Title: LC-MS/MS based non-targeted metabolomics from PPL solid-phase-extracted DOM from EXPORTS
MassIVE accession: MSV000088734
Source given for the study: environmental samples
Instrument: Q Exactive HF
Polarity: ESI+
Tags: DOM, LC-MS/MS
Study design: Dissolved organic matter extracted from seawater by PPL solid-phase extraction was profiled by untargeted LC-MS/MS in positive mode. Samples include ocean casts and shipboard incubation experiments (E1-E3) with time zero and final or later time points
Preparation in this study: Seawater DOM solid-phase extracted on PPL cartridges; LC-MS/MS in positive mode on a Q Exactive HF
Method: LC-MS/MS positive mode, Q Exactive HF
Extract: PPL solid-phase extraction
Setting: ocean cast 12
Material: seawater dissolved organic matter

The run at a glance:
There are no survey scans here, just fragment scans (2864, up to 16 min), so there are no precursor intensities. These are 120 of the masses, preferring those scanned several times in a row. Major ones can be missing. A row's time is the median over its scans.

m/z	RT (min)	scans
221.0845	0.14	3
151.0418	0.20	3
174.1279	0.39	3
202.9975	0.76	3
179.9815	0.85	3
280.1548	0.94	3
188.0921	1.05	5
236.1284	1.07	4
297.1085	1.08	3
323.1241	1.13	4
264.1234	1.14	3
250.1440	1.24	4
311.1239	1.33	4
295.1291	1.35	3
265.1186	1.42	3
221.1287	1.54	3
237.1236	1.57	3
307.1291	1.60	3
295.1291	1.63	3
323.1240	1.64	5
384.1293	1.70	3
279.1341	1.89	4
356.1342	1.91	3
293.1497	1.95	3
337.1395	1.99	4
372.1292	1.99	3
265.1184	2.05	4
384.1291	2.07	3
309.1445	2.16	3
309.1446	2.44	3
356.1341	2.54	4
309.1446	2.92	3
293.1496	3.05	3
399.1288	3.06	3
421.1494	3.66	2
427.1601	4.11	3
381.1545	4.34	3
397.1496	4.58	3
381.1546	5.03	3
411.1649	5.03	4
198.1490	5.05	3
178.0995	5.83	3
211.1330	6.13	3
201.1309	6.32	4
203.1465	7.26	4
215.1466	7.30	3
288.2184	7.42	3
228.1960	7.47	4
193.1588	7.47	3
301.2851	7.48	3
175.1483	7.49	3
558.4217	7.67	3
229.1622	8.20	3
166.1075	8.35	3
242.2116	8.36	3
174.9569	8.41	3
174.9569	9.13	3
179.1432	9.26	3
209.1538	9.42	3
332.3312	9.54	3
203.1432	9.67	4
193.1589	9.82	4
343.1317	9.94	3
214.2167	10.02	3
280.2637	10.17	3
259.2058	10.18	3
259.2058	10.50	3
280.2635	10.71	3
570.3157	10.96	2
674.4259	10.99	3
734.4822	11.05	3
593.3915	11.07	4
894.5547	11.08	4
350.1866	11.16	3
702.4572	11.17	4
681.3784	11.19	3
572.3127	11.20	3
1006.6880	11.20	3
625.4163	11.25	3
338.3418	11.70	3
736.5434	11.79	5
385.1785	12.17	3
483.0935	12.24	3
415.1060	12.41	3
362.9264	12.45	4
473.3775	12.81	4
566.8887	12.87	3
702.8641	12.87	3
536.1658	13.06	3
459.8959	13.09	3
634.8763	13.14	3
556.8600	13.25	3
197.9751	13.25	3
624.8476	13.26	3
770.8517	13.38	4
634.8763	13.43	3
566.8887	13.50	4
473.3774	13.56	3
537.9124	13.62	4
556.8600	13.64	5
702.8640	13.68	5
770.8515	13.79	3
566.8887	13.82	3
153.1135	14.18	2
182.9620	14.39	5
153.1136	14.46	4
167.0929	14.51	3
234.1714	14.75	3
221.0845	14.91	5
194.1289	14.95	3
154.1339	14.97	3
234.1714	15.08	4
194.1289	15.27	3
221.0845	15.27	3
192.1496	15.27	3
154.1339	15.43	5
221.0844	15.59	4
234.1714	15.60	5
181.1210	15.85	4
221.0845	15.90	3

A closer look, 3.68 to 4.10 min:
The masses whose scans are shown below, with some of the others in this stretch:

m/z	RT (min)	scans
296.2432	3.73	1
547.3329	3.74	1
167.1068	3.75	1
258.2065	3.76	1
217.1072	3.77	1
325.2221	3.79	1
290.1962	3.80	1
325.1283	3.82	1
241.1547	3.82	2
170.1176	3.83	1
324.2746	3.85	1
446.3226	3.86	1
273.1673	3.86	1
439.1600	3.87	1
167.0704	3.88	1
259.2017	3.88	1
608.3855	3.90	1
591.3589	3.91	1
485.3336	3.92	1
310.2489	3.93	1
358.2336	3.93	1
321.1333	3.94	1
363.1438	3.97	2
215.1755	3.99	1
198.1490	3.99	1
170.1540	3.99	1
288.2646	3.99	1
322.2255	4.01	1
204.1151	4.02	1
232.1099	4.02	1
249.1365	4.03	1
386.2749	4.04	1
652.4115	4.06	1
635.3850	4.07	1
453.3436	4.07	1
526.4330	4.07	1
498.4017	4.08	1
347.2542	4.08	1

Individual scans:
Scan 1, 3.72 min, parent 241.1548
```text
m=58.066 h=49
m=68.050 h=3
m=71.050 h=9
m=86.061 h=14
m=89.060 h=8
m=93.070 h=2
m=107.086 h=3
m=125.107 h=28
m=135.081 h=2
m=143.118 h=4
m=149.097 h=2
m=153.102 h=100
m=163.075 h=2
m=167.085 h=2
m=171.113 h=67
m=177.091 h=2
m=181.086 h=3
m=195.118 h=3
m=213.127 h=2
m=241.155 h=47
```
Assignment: Ion formula C12H21N2O3+; adduct and structure open.
Peaks:
58.066 = C3H8N+
71.050 = C4H7O+
86.061 = C4H8NO+
125.107 = C7H13N2+
153.102 = C8H13N2O+ loss of C4H8O2
171.113 = C8H15N2O2+ loss of C4H6O
241.155 = C12H21N2O3+ precursor

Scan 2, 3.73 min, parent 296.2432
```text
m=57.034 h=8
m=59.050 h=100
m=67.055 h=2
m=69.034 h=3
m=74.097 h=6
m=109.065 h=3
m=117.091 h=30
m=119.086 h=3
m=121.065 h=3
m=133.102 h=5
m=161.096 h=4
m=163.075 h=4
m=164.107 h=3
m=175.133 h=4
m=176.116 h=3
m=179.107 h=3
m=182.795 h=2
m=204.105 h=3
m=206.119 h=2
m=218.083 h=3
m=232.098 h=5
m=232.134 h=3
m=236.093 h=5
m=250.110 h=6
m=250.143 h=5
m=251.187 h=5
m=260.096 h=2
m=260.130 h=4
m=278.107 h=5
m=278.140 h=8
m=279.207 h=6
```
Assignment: Ion formula probably C14H34NO5+. The call may need more than this one scan.
Chance of each structure for C14H30O5 [M+NH4]+:
1-[2-[2-[2-(2-ethoxyethoxy)ethoxy]ethoxy]ethoxy]butane, CCCCOCCOCCOCCOCCOCC: 0.31
not listed: 0.69
Peaks:
57.034 = C3H5O+
59.050 = C3H7O+
117.091 = C6H13O2+
133.102 = C10H13+
251.187 = C12H27O5+ loss of C2H7N

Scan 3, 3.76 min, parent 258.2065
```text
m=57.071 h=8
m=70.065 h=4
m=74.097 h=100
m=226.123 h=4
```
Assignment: Likely formula C14H27NO3 ([M+H]+, ion C14H28NO3+).
Chance of each structure for C14H27NO3 [M+H]+:
10-(butylamino)-10-oxodecanoic acid, CCCCNC(=O)CCCCCCCCC(=O)O: 0.10
not listed: 0.90
Peaks:
57.071 = C4H9+
74.097 = C4H12N+

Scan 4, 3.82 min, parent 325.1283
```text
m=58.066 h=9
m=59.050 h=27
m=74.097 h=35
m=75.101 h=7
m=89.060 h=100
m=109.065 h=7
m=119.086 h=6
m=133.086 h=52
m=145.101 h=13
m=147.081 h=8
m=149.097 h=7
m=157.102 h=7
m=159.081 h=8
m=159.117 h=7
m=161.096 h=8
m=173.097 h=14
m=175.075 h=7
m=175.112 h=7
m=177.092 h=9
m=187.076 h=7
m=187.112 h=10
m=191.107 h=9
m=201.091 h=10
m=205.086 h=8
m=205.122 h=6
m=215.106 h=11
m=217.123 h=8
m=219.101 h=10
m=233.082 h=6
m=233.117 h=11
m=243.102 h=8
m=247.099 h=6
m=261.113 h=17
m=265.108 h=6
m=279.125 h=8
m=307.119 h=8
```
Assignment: Likely formula C16H20O7 ([M+H]+, ion C16H21O7+).
Chance of each structure for C16H20O7 [M+H]+:
CC(C)(O)C1C2C(=O)OC1C1(C)OC(=O)C34OC3CC2(O)C14C: 0.10
not listed: 0.90
Peaks:
59.050 = C3H7O+
89.060 = C4H9O2+
109.065 = C7H9O+
119.086 = C9H11+
133.086 = C6H13O3+
145.101 = C11H13+
147.081 = C10H11O+
149.097 = C10H13O+
157.102 = C12H13+
159.081 = C11H11O+
159.117 = C12H15+
161.096 = C11H13O+
173.097 = C12H13O+
175.075 = C11H11O2+
175.112 = C12H15O+
177.092 = C11H13O2+
187.076 = C12H11O2+
187.112 = C13H15O+
191.107 = C12H15O2+
201.091 = C13H13O2+
205.086 = C12H13O3+
205.122 = C13H17O2+
217.123 = C14H17O2+
233.082 = C13H13O4+ loss of C3H8O3
243.102 = C15H15O3+
261.113 = C15H17O4+ loss of CH2O2 + H2O
265.108 = C14H17O5+ loss of C2H4O2
307.119 = C16H19O6+ loss of H2O

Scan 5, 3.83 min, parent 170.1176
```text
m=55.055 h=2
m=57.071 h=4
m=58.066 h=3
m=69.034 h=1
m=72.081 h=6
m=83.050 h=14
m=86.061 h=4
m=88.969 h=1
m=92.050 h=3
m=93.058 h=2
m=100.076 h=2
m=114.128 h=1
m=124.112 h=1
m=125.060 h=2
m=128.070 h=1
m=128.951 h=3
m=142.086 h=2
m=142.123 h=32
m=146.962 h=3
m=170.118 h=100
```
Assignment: Ion formula C9H16NO2+; adduct and structure open.
Peaks:
55.055 = C4H7+
57.071 = C4H9+
58.066 = C3H8N+
72.081 = C4H10N+ loss of C5H6O2
83.050 = C5H7O+ loss of C4H9NO
86.061 = C4H8NO+ loss of C5H8O
92.050 = C6H6N+
100.076 = C5H10NO+ loss of C4H6O
125.060 = C7H9O2+ loss of C2H7N
142.086 = C7H12NO2+ loss of C2H4
142.123 = C8H16NO+ loss of CO
170.118 = C9H16NO2+ precursor

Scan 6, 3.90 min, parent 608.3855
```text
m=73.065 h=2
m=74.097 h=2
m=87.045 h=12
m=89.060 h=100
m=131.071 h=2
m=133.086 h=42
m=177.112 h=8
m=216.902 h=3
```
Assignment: HO-PEG13-OH, OCCOCCOCCOCCOCCOCCOCCOCCOCCOCCOCCOCCOCCO; C26H54O14, [M+NH4]+. No standard was run.
Chance of each structure for C26H54O14 [M+NH4]+:
HO-PEG13-OH, OCCOCCOCCOCCOCCOCCOCCOCCOCCOCCOCCOCCOCCO: 0.97
not listed: 0.03
Peaks:
87.045 = C4H7O2+
89.060 = C4H9O2+
133.086 = C6H13O3+
177.112 = C8H17O4+

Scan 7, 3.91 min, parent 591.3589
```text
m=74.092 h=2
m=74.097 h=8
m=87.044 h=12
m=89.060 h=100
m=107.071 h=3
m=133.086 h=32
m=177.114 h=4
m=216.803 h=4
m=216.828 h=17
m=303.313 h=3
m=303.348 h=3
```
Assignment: Elutes with scan 6, and the two masses fit one molecule, C26H54O14, as [M+NH4]+ there and [M+H]+ here. HO-PEG13-OH, OCCOCCOCCOCCOCCOCCOCCOCCOCCOCCOCCOCCOCCO; C26H54O14, [M+H]+. No standard was run.
Chance of each structure for C26H54O14 [M+H]+:
HO-PEG13-OH, OCCOCCOCCOCCOCCOCCOCCOCCOCCOCCOCCOCCOCCO: 0.94
not listed: 0.06
Peaks:
87.044 = C4H7O2+
89.060 = C4H9O2+
133.086 = C6H13O3+

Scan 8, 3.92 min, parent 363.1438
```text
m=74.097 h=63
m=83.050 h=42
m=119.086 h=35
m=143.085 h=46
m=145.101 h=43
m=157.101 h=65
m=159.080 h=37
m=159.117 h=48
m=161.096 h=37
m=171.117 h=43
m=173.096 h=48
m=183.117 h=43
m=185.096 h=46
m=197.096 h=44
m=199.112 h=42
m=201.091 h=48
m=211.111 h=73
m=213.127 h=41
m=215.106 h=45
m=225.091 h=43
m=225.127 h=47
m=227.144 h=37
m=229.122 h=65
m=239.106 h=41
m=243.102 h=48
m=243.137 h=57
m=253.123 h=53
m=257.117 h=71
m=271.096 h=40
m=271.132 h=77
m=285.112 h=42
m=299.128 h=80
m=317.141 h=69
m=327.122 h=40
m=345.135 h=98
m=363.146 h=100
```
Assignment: Likely formula C19H22O7 ([M+H]+, ion C19H23O7+).
Chance of each structure for C19H22O7 [M+H]+:
Nagilactone C, CC(C)c1oc(=O)cc2c1C(O)C1OC(=O)C3(C)C(O)C4OC4C2(C)C13: 0.28
not listed: 0.72
Peaks:
83.050 = C5H7O+
119.086 = C9H11+
143.085 = C11H11+
145.101 = C11H13+
157.101 = C12H13+
159.080 = C11H11O+
159.117 = C12H15+
161.096 = C11H13O+
171.117 = C13H15+
173.096 = C12H13O+
183.117 = C14H15+
185.096 = C13H13O+
199.112 = C14H15O+
225.091 = C15H13O2+
227.144 = C16H19O+
243.102 = C15H15O3+
253.123 = C17H17O2+
285.112 = C17H17O4+ loss of C2H6O3
299.128 = C18H19O4+ loss of CH2O2 + H2O
345.135 = C19H21O6+ loss of H2O
363.146 = C19H23O7+ precursor

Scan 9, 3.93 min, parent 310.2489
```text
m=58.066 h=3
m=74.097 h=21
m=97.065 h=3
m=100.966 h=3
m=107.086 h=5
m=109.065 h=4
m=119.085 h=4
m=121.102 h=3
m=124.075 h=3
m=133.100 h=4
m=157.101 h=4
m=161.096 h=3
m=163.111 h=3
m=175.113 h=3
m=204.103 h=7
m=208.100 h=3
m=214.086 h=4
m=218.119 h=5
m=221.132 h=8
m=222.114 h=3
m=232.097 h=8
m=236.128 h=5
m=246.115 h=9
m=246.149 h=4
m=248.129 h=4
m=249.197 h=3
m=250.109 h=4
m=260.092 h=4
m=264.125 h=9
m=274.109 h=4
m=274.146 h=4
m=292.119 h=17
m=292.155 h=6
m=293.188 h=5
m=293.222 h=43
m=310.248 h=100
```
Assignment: Ion formula probably C17H32N3O2+.

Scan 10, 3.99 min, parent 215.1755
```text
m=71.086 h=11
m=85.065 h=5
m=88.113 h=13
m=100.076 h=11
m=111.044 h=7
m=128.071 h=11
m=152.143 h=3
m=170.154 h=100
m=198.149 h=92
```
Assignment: Likely formula C11H22N2O2 ([M+H]+, ion C11H23N2O2+).
Chance of each structure for C11H22N2O2 [M+H]+:
N'-pentylhexanediamide, CCCCCNC(=O)CCCCC(N)=O: 0.38
CCC(C)CNC(=O)CCCCC(N)=O (in silico): 0.07
N'-(3-methylbutyl)hexanediamide, CC(C)CCNC(=O)CCCCC(N)=O: 0.04
not listed: 0.51
Peaks:
71.086 = C5H11+
85.065 = C5H9O+
88.113 = C5H14N+
100.076 = C5H10NO+
111.044 = C6H7O2+
128.071 = C6H10NO2+ loss of C5H13N
170.154 = C10H20NO+ loss of CH3NO
198.149 = C11H20NO2+ loss of NH3

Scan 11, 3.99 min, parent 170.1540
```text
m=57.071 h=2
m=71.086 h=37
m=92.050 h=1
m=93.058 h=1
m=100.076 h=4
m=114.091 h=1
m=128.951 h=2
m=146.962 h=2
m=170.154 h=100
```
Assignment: Ion formula C10H20NO+; adduct and structure open. May be an in-source fragment.
Peaks:
57.071 = C4H9+
71.086 = C5H11+ loss of C5H9NO
100.076 = C5H10NO+ loss of C5H10
170.154 = C10H20NO+ precursor

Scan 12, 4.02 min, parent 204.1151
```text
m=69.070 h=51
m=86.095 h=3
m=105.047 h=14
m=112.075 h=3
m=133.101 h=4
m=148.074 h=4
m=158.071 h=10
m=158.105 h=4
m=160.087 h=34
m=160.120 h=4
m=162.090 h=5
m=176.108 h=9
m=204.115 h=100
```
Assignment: Ion formula C10H19ClNO+; adduct and structure open. May be an in-source fragment.
Peaks:
69.070 = C5H9+
105.047 = C5H10Cl+ loss of C5H9NO
112.075 = C6H10NO+ loss of C4H9Cl
204.115 = C10H19ClNO+ precursor

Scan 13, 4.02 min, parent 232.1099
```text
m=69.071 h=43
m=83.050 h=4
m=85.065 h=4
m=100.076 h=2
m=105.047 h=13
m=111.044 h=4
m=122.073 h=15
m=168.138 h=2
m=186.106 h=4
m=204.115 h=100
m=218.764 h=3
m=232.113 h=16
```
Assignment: Ion formula C11H19ClNO2+; adduct and structure open.
Peaks:
69.071 = C5H9+
85.065 = C5H9O+
105.047 = C5H10Cl+
122.073 = C5H13ClN+
186.106 = C10H17ClN+ loss of CH2O2
204.115 = C10H19ClNO+ loss of CO
232.113 = C11H19ClNO2+ precursor

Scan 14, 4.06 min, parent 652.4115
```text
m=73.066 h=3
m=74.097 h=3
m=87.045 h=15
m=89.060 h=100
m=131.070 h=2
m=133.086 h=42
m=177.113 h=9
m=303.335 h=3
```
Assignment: C28H58O15, [M+NH4]+: HO-PEG14-OH or an isomer (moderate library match). OCCOCCOCCOCCOCCOCCOCCOCCOCCOCCOCCOCCOCCOCCO.
Peaks:
73.066 = C4H9O+
87.045 = C4H7O2+
89.060 = C4H9O2+
131.070 = C6H11O3+
133.086 = C6H13O3+
177.113 = C8H17O4+

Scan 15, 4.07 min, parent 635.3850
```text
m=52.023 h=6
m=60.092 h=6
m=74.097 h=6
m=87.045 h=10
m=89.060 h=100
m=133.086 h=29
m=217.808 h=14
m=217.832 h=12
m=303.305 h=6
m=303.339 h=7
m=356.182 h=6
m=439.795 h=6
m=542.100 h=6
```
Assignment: Elutes with scan 14, and together they fit one molecule, C28H58O15, as [M+NH4]+ there and [M+H]+ here. Likely HO-PEG14-OH, OCCOCCOCCOCCOCCOCCOCCOCCOCCOCCOCCOCCOCCOCCO (C28H58O15, [M+H]+). A better scan would help confirm this.
Chance of each structure for C28H58O15 [M+H]+:
HO-PEG14-OH, OCCOCCOCCOCCOCCOCCOCCOCCOCCOCCOCCOCCOCCOCCO: 0.77
not listed: 0.23
Peaks:
87.045 = C4H7O2+
89.060 = C4H9O2+
133.086 = C6H13O3+
303.305 = C22H39+

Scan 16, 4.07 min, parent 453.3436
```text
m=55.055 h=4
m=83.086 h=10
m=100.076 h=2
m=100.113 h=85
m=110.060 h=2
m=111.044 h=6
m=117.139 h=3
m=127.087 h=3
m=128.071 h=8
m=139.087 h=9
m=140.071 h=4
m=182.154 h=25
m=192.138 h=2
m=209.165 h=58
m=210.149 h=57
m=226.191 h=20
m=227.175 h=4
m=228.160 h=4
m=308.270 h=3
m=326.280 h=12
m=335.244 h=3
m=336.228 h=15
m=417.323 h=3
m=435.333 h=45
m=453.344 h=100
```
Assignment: Ion formula C24H45N4O4+; adduct and structure open.
Peaks:
55.055 = C4H7+
83.086 = C6H11+
100.113 = C6H14N+
111.044 = C6H7O2+
128.071 = C6H10NO2+
139.087 = C7H11N2O+
140.071 = C7H10NO2+
182.154 = C11H20NO+
209.165 = C12H21N2O+
210.149 = C12H20NO2+
226.191 = C12H24N3O+
227.175 = C12H23N2O2+
228.160 = C12H22NO3+
453.344 = C24H45N4O4+ precursor

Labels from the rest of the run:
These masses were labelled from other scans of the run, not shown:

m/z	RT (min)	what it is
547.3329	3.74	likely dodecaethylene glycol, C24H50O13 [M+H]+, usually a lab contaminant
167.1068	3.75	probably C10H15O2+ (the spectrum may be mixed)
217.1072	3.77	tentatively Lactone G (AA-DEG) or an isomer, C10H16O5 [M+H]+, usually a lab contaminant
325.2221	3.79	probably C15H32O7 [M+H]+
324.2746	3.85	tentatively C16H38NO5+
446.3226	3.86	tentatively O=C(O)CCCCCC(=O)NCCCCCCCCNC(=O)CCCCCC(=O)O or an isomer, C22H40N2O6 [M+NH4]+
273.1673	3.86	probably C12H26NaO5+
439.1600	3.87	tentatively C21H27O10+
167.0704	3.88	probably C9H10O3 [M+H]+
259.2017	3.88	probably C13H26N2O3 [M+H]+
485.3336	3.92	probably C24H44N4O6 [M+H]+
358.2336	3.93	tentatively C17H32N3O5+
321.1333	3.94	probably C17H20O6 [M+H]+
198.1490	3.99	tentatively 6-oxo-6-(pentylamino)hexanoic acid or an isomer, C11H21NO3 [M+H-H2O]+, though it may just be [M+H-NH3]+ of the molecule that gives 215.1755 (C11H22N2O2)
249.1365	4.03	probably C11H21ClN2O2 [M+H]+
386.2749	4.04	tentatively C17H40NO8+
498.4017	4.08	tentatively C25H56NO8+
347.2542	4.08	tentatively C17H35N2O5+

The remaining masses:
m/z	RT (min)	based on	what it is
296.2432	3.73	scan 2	tentatively C14H34NO5+
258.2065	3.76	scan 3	probably C14H27NO3 [M+H]+
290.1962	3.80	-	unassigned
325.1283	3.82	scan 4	probably C16H20O7 [M+H]+
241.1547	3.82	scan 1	C12H21N2O3+
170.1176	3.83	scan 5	C9H16NO2+
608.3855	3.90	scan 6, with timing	probably [M+NH4]+ of the molecule that gives 591.3589 (HO-PEG13-OH), usually a lab contaminant
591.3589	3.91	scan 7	HO-PEG13-OH, C26H54O14 [M+H]+, usually a lab contaminant
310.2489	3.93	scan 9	tentatively C17H32N3O2+
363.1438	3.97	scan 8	probably C19H22O7 [M+H]+
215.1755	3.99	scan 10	probably C11H22N2O2 [M+H]+
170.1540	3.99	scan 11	C10H20NO+
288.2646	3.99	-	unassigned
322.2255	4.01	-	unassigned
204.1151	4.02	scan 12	probably C10H19ClNO+
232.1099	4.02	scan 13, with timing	probably [M+H-NH3]+ of the molecule that gives 249.1365 (C11H21ClN2O2)
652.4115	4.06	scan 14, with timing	probably [M+NH4]+ of the molecule that gives 635.3850 (likely HO-PEG14-OH), usually a lab contaminant
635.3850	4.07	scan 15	likely HO-PEG14-OH, C28H58O15 [M+H]+, usually a lab contaminant
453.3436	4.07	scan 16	C24H45N4O4+
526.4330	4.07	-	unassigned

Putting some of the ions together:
- At 3.91 min, 2 masses probably come from one molecule, HO-PEG13-OH (C26H54O14), usually a lab contaminant: 591.3589 [M+H]+ and 608.3855 [M+NH4]+.
- At 4.03 min, 2 masses probably come from one molecule, C11H21ClN2O2: 249.1365 [M+H]+ and 232.1099 [M+H-NH3]+.
- At 4.07 min, 2 masses probably come from one molecule, likely HO-PEG14-OH (C28H58O15), usually a lab contaminant: 635.3850 [M+H]+ and 652.4115 [M+NH4]+.